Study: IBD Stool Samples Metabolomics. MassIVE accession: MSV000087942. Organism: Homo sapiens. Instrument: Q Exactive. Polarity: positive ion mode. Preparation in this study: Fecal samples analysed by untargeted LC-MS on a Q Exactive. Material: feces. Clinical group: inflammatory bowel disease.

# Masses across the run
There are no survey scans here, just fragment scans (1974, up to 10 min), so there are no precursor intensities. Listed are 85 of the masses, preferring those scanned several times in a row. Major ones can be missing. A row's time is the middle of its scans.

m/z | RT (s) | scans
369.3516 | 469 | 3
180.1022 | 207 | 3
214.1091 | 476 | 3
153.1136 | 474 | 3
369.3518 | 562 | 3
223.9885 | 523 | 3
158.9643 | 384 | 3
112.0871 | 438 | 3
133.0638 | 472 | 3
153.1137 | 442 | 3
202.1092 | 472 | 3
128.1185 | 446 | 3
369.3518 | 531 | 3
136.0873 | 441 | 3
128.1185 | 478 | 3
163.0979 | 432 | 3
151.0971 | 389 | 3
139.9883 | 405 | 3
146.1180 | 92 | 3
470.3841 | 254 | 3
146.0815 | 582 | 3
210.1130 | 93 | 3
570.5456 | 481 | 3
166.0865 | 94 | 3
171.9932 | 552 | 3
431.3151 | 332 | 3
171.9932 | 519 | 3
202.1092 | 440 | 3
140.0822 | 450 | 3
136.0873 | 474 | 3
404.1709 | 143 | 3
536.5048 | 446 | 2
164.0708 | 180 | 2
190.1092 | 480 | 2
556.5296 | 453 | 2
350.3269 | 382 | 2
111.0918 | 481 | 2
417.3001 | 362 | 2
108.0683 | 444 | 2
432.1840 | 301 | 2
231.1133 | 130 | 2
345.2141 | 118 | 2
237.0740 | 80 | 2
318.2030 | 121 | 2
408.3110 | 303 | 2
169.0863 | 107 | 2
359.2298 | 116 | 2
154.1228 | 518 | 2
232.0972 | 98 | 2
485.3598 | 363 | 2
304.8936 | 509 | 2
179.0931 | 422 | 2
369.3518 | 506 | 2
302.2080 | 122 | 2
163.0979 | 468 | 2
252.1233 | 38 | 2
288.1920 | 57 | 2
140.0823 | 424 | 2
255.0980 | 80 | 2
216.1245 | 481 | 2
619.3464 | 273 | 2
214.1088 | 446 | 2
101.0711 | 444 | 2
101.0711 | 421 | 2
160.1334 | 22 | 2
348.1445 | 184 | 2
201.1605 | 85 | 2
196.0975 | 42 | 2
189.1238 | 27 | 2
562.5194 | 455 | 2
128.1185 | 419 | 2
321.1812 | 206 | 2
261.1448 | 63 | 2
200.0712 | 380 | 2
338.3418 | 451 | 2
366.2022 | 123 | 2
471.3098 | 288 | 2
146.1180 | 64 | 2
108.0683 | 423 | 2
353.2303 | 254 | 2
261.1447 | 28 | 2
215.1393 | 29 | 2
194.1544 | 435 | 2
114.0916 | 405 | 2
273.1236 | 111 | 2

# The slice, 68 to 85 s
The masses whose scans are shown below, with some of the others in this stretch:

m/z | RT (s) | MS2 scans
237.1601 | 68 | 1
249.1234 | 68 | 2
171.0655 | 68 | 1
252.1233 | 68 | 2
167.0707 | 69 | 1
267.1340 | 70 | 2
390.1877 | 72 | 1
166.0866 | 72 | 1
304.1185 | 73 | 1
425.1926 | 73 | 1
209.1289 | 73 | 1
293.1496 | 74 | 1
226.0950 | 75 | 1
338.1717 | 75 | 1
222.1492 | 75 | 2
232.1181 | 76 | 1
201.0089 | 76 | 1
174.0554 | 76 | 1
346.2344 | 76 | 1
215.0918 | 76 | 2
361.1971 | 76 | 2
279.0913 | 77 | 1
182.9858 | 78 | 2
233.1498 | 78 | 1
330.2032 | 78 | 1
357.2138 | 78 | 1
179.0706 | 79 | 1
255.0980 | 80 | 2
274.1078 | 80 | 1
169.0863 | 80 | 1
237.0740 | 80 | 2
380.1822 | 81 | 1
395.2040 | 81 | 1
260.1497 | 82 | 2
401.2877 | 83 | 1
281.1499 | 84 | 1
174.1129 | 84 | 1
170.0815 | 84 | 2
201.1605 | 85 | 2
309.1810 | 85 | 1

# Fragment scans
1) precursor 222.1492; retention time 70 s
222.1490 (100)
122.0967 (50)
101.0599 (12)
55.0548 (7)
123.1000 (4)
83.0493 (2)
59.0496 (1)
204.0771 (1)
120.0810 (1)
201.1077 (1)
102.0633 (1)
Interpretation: Composition C13H20NO2+; not identified further.
Structure candidates for C13H20NO2 [M]+, most likely first:
  0.14 Cc1cc(C)[n+](CCCCC(=O)O)c(C)c1 (in silico)
  0.86 something else
Fragment ions:
  55.0548 C4H7+
  83.0493 C5H7O+
  101.0599 C5H9O2+
  122.0967 C8H12N+
  222.1490 C13H20NO2+ (precursor)

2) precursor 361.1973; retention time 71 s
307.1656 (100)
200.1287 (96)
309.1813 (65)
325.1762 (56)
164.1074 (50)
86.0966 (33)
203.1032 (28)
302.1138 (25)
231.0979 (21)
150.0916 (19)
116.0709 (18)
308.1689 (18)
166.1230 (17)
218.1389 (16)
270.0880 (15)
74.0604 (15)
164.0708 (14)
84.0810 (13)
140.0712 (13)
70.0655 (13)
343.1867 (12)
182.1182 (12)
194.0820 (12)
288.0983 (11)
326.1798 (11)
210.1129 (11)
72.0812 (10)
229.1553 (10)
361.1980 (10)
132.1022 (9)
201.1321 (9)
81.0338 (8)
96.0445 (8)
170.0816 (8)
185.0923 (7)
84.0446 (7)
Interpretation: Likely formula C16H28N2O7 ([M+H]+, ion C16H29N2O7+).
Fragment ions:
  70.0655 C4H8N+
  72.0812 C4H10N+
  74.0604 C3H8NO+
  81.0338 C5H5O+
  84.0446 C4H6NO+
  84.0810 C5H10N+
  86.0966 C5H12N+
  96.0445 C5H6NO+
  116.0709 C5H10NO2+
  132.1022 C6H14NO2+
  140.0712 C7H10NO2+
  150.0916 C9H12NO+
  164.0708 C9H10NO2+
  164.1074 C10H14NO+
  166.1230 C10H16NO+
  170.0816 C8H12NO3+
  182.1182 C10H16NO2+
  185.0923 C8H13N2O3+
  194.0820 C10H12NO3+
  200.1287 C10H18NO3+
  203.1032 C8H15N2O4+
  210.1129 C11H16NO3+
  218.1389 C10H20NO4+
  229.1553 C11H21N2O3+
  231.0979 C9H15N2O5+
  307.1656 C16H23N2O4+ (3 H2O lost)
  325.1762 C16H25N2O5+ (2 H2O lost)
  343.1867 C16H27N2O6+ (H2O lost)
  361.1980 C16H29N2O7+ (precursor)

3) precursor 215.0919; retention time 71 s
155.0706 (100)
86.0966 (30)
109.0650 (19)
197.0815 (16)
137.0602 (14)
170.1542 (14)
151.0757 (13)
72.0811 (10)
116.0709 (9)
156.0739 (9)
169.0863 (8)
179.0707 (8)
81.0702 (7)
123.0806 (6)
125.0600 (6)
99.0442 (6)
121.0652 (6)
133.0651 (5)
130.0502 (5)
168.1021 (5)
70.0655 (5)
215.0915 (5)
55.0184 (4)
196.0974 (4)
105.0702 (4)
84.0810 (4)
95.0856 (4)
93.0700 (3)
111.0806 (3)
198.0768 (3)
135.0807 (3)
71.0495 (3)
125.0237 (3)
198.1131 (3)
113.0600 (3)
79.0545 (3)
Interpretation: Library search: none. No confident formula. Precursor loses H2O to 197.0815, C2H4O2 to 155.0706, CH2O2 + H2O to 151.0757. By mass alone: 155.0706 C8H11O3+, 137.0602 C8H9O2+, 125.0600 C7H9O2+, 123.0806 C8H11O+, 121.0652 C8H9O+, 109.0650 C7H9O+, 99.0442 C5H7O2+, 81.0702 C6H9+, 72.0811 C4H10N+, 70.0655 C4H8N+.

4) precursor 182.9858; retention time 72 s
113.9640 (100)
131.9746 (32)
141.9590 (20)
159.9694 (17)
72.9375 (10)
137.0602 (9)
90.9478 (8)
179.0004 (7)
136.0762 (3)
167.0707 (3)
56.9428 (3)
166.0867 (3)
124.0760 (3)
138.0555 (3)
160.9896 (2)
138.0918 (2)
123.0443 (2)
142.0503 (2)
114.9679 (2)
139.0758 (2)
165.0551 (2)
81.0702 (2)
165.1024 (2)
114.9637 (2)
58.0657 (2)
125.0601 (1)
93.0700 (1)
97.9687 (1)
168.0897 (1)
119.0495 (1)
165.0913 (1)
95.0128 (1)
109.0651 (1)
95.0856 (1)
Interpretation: Likely inorganic or metal-containing ion.

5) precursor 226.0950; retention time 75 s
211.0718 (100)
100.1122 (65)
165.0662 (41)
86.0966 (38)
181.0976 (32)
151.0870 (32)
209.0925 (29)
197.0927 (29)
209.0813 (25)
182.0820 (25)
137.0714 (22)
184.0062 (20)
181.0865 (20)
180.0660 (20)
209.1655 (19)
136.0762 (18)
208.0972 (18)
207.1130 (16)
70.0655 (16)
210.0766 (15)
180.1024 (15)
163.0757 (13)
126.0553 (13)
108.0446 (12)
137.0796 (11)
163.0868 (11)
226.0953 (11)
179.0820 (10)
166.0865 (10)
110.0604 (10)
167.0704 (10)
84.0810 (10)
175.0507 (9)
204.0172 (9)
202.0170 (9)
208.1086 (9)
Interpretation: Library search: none. No confident formula. By mass alone: 151.0870 C8H11N2O+, 137.0714 C7H9N2O+, 136.0762 C8H10NO+, 110.0604 C6H8NO+, 108.0446 C6H6NO+, 86.0966 C5H12N+, 84.0810 C5H10N+, 70.0655 C4H8N+.

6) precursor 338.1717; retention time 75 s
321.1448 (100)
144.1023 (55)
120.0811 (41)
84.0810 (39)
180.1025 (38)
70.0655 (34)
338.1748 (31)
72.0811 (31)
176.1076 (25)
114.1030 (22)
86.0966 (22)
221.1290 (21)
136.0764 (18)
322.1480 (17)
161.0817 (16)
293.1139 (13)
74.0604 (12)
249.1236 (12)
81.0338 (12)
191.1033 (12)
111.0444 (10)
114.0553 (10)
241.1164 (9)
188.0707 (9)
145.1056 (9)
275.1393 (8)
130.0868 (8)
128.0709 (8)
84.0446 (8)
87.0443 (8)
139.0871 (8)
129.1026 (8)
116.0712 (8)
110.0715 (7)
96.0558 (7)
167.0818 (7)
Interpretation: Composition C16H24N3O5+; not identified further.
Fragment ions:
  70.0655 C4H8N+
  72.0811 C4H10N+
  74.0604 C3H8NO+
  81.0338 C5H5O+
  84.0446 C4H6NO+
  84.0810 C5H10N+
  86.0966 C5H12N+
  87.0443 C4H7O2+
  96.0558 C4H6N3+
  110.0715 C5H8N3+
  111.0444 C6H7O2+
  114.0553 C5H8NO2+
  114.1030 C5H12N3+
  116.0712 C5H10NO2+
  120.0811 C8H10N+
  128.0709 C6H10NO2+
  129.1026 C6H13N2O+
  130.0868 C6H12NO2+
  136.0764 C8H10NO+
  139.0871 C7H11N2O+
  144.1023 C7H14NO2+
  161.0817 C7H13O4+
  167.0818 C8H11N2O2+
  176.1076 C11H14NO+
  180.1025 C10H14NO2+
  188.0707 C11H10NO2+
  191.1033 C7H15N2O4+
  221.1290 C12H17N2O2+
  249.1236 C13H17N2O3+ (C3H7NO2 lost)
  275.1393 C15H19N2O3+ (CH5NO2 lost)
  293.1139 C14H17N2O5+ (C2H7N lost)
  321.1448 C16H21N2O5+ (NH3 lost)
  338.1748 C16H24N3O5+ (precursor)

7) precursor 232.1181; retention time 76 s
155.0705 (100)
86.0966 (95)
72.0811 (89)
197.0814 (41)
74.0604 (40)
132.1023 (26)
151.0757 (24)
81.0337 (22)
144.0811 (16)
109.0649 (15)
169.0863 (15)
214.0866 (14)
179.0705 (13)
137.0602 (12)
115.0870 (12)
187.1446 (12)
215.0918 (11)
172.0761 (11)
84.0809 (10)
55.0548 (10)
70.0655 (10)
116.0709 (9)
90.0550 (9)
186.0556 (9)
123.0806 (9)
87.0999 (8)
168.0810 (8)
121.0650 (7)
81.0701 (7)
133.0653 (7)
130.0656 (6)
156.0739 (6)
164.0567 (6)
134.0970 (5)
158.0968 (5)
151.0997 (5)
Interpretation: Composition C10H18NO5+; not identified further.
Fragment ions:
  55.0548 C4H7+
  81.0337 C5H5O+
  81.0701 C6H9+
  109.0649 C7H9O+
  121.0650 C8H9O+
  123.0806 C8H11O+
  133.0653 C9H9O+
  137.0602 C8H9O2+
  151.0757 C9H11O2+
  155.0705 C8H11O3+ (C2H7NO2 lost)
  164.0567 C5H10NO5+ (C5H8 lost)
  169.0863 C9H13O3+ (CH5NO2 lost)
  179.0705 C10H11O3+ (2 H2O + NH3 lost)
  197.0814 C10H13O4+ (H2O + NH3 lost)
  215.0918 C10H15O5+ (NH3 lost)

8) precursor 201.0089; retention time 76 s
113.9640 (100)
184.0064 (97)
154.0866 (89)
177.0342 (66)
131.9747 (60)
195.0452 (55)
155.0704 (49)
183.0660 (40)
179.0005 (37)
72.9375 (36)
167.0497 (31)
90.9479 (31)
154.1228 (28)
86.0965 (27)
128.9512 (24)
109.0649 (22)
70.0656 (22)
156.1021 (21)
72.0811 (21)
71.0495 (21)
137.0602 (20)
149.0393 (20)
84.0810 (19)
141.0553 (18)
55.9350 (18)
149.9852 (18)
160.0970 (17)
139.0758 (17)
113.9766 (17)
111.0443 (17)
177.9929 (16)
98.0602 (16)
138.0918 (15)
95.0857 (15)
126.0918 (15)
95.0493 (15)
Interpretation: Likely iron adduct ion: FeC7H10N2Na+.

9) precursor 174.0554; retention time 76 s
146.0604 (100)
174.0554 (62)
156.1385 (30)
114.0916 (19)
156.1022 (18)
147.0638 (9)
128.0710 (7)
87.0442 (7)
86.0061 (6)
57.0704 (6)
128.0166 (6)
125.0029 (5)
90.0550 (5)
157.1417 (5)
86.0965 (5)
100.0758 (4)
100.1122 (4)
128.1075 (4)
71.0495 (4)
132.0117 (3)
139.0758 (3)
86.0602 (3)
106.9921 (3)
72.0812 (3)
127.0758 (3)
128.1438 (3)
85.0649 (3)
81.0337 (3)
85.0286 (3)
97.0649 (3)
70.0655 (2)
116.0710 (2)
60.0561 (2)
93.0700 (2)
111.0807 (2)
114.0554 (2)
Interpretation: Likely formula C10H7NO2 ([M+H]+, ion C10H8NO2+).
Fragment ions:
  146.0604 C9H8NO+ (CO lost)
  174.0554 C10H8NO2+ (precursor)

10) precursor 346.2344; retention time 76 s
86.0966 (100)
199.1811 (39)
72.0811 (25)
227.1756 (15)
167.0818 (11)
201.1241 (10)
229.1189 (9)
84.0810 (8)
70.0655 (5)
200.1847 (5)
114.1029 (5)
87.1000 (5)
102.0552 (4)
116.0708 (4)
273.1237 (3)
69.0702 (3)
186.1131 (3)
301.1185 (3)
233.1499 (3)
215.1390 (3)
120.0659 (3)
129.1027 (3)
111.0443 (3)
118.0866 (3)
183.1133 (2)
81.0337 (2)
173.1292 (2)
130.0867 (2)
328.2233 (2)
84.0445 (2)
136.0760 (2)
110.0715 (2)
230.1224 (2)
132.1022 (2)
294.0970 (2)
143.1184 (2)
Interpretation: Tentatively Leu-Leu-Thr, CC(C)CC(N)C(=O)NC(CC(C)C)C(=O)NC(C(=O)O)C(C)O or a related isomer (C16H31N3O5, [M+H]+). Likely class: Polypeptides.
Fragment ions:
  70.0655 C4H8N+
  72.0811 C4H10N+
  84.0810 C5H10N+
  86.0966 C5H12N+
  102.0552 C4H8NO2+
  114.1029 C5H12N3+
  116.0708 C5H10NO2+
  167.0818 C8H11N2O2+
  199.1811 C11H23N2O+
  201.1241 C9H17N2O3+
  227.1756 C12H23N2O2+
  229.1189 C10H17N2O4+

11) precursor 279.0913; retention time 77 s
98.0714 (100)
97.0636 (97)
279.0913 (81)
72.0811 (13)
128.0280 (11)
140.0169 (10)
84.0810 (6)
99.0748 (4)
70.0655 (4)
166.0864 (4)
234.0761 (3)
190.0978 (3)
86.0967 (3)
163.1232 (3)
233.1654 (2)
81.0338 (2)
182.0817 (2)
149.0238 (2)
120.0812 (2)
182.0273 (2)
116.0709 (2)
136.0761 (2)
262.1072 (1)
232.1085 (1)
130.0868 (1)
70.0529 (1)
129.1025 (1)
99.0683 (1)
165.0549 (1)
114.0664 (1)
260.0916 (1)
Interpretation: Tentative composition C12H15N4O2S+.
Fragment ions:
  70.0655 C4H8N+
  72.0811 C4H10N+
  84.0810 C5H10N+
  98.0714 C4H8N3+
  128.0280 C4H6N3S+
  140.0169 C6H6NOS+
  279.0913 C12H15N4O2S+ (precursor)

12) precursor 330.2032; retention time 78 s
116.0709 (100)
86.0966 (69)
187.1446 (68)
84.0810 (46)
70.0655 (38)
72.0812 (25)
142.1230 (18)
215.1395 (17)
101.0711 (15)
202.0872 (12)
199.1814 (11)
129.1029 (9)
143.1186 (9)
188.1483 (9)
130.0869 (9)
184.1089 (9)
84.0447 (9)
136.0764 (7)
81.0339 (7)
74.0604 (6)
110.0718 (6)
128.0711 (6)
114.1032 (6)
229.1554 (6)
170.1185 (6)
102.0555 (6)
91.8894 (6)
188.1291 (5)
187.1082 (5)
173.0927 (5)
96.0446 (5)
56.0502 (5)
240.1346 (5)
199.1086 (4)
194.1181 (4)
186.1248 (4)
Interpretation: Likely formula C15H27N3O5 ([M+H]+, ion C15H28N3O5+). Likely class: Carboxylic acids and derivatives.
Structure candidates for C15H27N3O5 [M+H]+, most likely first:
  0.10 Thr-Ile-Pro, CCC(C)C(NC(=O)C(N)C(C)O)C(=O)N1CCCC1C(=O)O
  0.07 Thr-Leu-Pro, CC(C)CC(NC(=O)C(N)C(C)O)C(=O)N1CCCC1C(=O)O
  0.83 something else
Fragment ions:
  56.0502 C3H6N+
  70.0655 C4H8N+
  72.0812 C4H10N+
  74.0604 C3H8NO+
  81.0339 C5H5O+
  84.0447 C4H6NO+
  84.0810 C5H10N+
  86.0966 C5H12N+
  96.0446 C5H6NO+
  101.0711 C4H9N2O+
  102.0555 C4H8NO2+
  110.0718 C5H8N3+
  114.1032 C5H12N3+
  116.0709 C5H10NO2+
  128.0711 C6H10NO2+
  129.1029 C6H13N2O+
  130.0869 C6H12NO2+
  136.0764 C8H10NO+
  142.1230 C8H16NO+
  143.1186 C7H15N2O+
  170.1185 C9H16NO2+
  173.0927 C7H13N2O3+
  184.1089 C8H14N3O2+
  186.1248 C8H16N3O2+
  187.1082 C8H15N2O3+
  187.1446 C9H19N2O2+
  188.1291 C9H18NO3+
  194.1181 C11H16NO2+
  199.1086 C9H15N2O3+
  199.1814 C11H23N2O+
  202.0872 C12H12NO2+
  215.1395 C10H19N2O3+
  229.1554 C11H21N2O3+
  240.1346 C11H18N3O3+ (C4H10O2 lost)

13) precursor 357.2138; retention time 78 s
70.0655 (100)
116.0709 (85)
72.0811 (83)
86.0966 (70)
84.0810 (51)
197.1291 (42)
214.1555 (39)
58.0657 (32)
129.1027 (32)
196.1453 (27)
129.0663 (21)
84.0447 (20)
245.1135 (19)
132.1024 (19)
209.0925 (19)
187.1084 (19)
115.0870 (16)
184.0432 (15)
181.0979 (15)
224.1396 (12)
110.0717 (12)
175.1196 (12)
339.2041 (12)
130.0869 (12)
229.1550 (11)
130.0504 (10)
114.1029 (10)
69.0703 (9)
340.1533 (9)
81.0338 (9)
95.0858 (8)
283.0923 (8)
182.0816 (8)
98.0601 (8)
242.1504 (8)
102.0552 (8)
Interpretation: Likely formula C16H28N4O5 ([M+H]+, ion C16H29N4O5+). Likely class: Carboxylic acids and derivatives.
Structure candidates for C16H28N4O5 [M+H]+, most likely first:
  0.12 Gln-Ile-Pro, CCC(C)C(NC(=O)C(N)CCC(N)=O)C(=O)N1CCCC1C(=O)O
  0.08 Gln-Leu-Pro, CC(C)CC(NC(=O)C(N)CCC(N)=O)C(=O)N1CCCC1C(=O)O
  0.80 something else
Fragment ions:
  58.0657 C3H8N+
  69.0703 C5H9+
  70.0655 C4H8N+
  72.0811 C4H10N+
  81.0338 C5H5O+
  84.0447 C4H6NO+
  84.0810 C5H10N+
  86.0966 C5H12N+
  95.0858 C7H11+
  98.0601 C5H8NO+
  102.0552 C4H8NO2+
  110.0717 C5H8N3+
  114.1029 C5H12N3+
  115.0870 C5H11N2O+
  116.0709 C5H10NO2+
  129.0663 C5H9N2O2+
  129.1027 C6H13N2O+
  130.0504 C5H8NO3+
  130.0869 C6H12NO2+
  132.1024 C6H14NO2+
  175.1196 C6H15N4O2+
  181.0979 C9H13N2O2+
  182.0816 C9H12NO3+
  187.1084 C8H15N2O3+
  196.1453 C10H18N3O+
  197.1291 C10H17N2O2+
  209.0925 C10H13N2O3+
  214.1555 C10H20N3O2+
  224.1396 C11H18N3O2+
  229.1550 C11H21N2O3+
  242.1504 C11H20N3O3+
  245.1135 C10H17N2O5+
  339.2041 C16H27N4O4+ (H2O lost)

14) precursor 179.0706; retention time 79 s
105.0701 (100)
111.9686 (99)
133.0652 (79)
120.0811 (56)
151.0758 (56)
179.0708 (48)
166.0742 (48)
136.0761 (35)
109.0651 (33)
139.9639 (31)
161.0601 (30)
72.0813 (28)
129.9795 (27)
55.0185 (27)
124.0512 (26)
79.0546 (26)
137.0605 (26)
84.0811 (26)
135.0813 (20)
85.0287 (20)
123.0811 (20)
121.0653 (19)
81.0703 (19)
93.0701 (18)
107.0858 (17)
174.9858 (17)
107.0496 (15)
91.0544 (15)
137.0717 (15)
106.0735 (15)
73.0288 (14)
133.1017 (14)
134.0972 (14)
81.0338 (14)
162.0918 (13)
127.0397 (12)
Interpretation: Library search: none. No confident formula. Precursor loses H2O to 161.0601, CO to 151.0758, CH2O2 to 133.0652, C2H2O3 to 105.0701. By mass alone: 151.0758 C9H11O2+, 137.0717 C7H9N2O+, 137.0605 C8H9O2+, 135.0813 C9H11O+, 127.0397 C6H7O3+, 124.0512 C5H6N3O+, 123.0811 C8H11O+, 121.0653 C8H9O+, 109.0651 C7H9O+, 107.0858 C8H11+, 107.0496 C7H7O+, 105.0701 C8H9+, 93.0701 C7H9+, 91.0544 C7H7+, 85.0287 C4H5O2+, 81.0703 C6H9+, 81.0338 C5H5O+, 79.0546 C6H7+, 73.0288 C3H5O2+, 72.0813 C4H10N+, 55.0185 C3H3O+.

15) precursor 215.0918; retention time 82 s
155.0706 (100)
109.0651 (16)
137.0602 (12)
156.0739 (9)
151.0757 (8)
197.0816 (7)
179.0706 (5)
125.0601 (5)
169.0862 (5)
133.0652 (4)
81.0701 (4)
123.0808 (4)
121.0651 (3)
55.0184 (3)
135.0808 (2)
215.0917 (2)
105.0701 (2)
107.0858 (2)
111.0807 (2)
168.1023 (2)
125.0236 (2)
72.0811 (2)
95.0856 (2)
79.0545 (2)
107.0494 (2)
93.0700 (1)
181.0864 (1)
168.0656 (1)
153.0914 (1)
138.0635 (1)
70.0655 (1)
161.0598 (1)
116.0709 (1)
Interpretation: Likely formula C10H14O5 ([M+H]+, ion C10H15O5+).
Fragment ions:
  81.0701 C6H9+
  109.0651 C7H9O+
  125.0601 C7H9O2+ (C3H6O3 lost)
  133.0652 C9H9O+
  137.0602 C8H9O2+ (C2H6O3 lost)
  151.0757 C9H11O2+ (CH2O2 + H2O lost)
  155.0706 C8H11O3+ (C2H4O2 lost)
  169.0862 C9H13O3+ (CH2O2 lost)
  179.0706 C10H11O3+ (2 H2O lost)
  197.0816 C10H13O4+ (H2O lost)
  215.0917 C10H15O5+ (precursor)

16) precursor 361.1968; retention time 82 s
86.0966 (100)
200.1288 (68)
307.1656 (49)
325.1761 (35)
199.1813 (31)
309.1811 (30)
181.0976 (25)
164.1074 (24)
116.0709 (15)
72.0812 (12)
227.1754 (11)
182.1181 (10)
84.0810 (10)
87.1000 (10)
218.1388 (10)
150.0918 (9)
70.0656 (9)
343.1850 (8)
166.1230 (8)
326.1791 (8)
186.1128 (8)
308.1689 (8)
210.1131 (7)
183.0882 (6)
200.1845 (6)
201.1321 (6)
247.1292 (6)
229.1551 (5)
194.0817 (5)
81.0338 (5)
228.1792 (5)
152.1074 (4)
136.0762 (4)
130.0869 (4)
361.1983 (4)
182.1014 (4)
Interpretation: Likely formula C16H28N2O7 ([M+H]+, ion C16H29N2O7+).
Fragment ions:
  70.0656 C4H8N+
  72.0812 C4H10N+
  81.0338 C5H5O+
  84.0810 C5H10N+
  86.0966 C5H12N+
  116.0709 C5H10NO2+
  130.0869 C6H12NO2+
  136.0762 C8H10NO+
  150.0918 C9H12NO+
  152.1074 C9H14NO+
  164.1074 C10H14NO+
  166.1230 C10H16NO+
  181.0976 C9H13N2O2+
  182.1181 C10H16NO2+
  186.1128 C9H16NO3+
  194.0817 C10H12NO3+
  199.1813 C11H23N2O+
  200.1288 C10H18NO3+
  210.1131 C11H16NO3+
  218.1388 C10H20NO4+
  227.1754 C12H23N2O2+
  229.1551 C11H21N2O3+
  247.1292 C10H19N2O5+
  307.1656 C16H23N2O4+ (3 H2O lost)
  325.1761 C16H25N2O5+ (2 H2O lost)
  361.1983 C16H29N2O7+ (precursor)

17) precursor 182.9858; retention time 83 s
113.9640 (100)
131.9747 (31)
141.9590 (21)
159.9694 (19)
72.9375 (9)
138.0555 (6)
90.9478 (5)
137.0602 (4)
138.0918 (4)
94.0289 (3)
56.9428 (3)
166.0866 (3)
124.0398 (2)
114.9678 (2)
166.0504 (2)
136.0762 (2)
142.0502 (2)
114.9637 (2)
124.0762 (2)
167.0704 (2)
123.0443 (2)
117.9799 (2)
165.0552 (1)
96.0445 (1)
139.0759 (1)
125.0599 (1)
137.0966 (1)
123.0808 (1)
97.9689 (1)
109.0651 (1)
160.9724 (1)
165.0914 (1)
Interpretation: Likely inorganic or metal-containing ion.

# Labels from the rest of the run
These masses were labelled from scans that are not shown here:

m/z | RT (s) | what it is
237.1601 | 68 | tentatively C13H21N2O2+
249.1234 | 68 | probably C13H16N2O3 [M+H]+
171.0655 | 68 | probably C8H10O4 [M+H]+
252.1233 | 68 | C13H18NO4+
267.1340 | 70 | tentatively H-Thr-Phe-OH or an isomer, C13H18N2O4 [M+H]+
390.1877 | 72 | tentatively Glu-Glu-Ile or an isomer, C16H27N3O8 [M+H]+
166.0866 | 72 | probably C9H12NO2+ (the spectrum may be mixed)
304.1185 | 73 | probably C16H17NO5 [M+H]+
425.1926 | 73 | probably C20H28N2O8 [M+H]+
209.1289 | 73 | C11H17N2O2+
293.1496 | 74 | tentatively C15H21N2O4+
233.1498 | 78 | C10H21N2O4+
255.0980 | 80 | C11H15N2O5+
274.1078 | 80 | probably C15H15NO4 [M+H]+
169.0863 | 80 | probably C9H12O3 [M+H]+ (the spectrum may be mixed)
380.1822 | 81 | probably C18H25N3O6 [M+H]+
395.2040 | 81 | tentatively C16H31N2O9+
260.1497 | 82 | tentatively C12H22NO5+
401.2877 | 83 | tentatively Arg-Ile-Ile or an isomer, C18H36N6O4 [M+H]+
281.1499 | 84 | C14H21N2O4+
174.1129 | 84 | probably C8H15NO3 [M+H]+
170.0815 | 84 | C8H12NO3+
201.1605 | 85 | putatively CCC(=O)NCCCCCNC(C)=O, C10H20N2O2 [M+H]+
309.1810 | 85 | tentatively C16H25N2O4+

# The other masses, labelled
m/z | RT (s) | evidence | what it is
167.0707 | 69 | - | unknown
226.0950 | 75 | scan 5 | unknown
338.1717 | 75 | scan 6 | C16H24N3O5+
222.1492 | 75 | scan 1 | C13H20NO2+
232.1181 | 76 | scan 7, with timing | probably [M+NH4]+ of the molecule that gives 215.0918 (C10H14O5)
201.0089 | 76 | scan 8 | probably an iron adduct ion
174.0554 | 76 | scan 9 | probably C10H7NO2 [M+H]+
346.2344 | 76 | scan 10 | tentatively Leu-Leu-Thr or an isomer, C16H31N3O5 [M+H]+
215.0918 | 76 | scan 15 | probably C10H14O5 [M+H]+
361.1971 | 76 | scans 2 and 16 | probably C16H28N2O7 [M+H]+
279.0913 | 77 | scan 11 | tentatively C12H15N4O2S+
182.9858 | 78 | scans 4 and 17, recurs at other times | probably an inorganic or metal-containing ion (perhaps background, or a peak's tail)
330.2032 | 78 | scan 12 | probably C15H27N3O5 [M+H]+
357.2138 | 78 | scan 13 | probably C16H28N4O5 [M+H]+
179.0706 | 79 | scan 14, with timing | probably [M+H-2H2O]+ of the molecule that gives 215.0918 (C10H14O5)
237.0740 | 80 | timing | probably [M+Na]+ of the molecule that gives 215.0918 (C10H14O5)

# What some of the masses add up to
- At 76 s, 4 masses probably come from one molecule, C10H14O5: 215.0918 [M+H]+, 237.0740 [M+Na]+, 232.1181 [M+NH4]+ and 179.0706 [M+H-2H2O]+.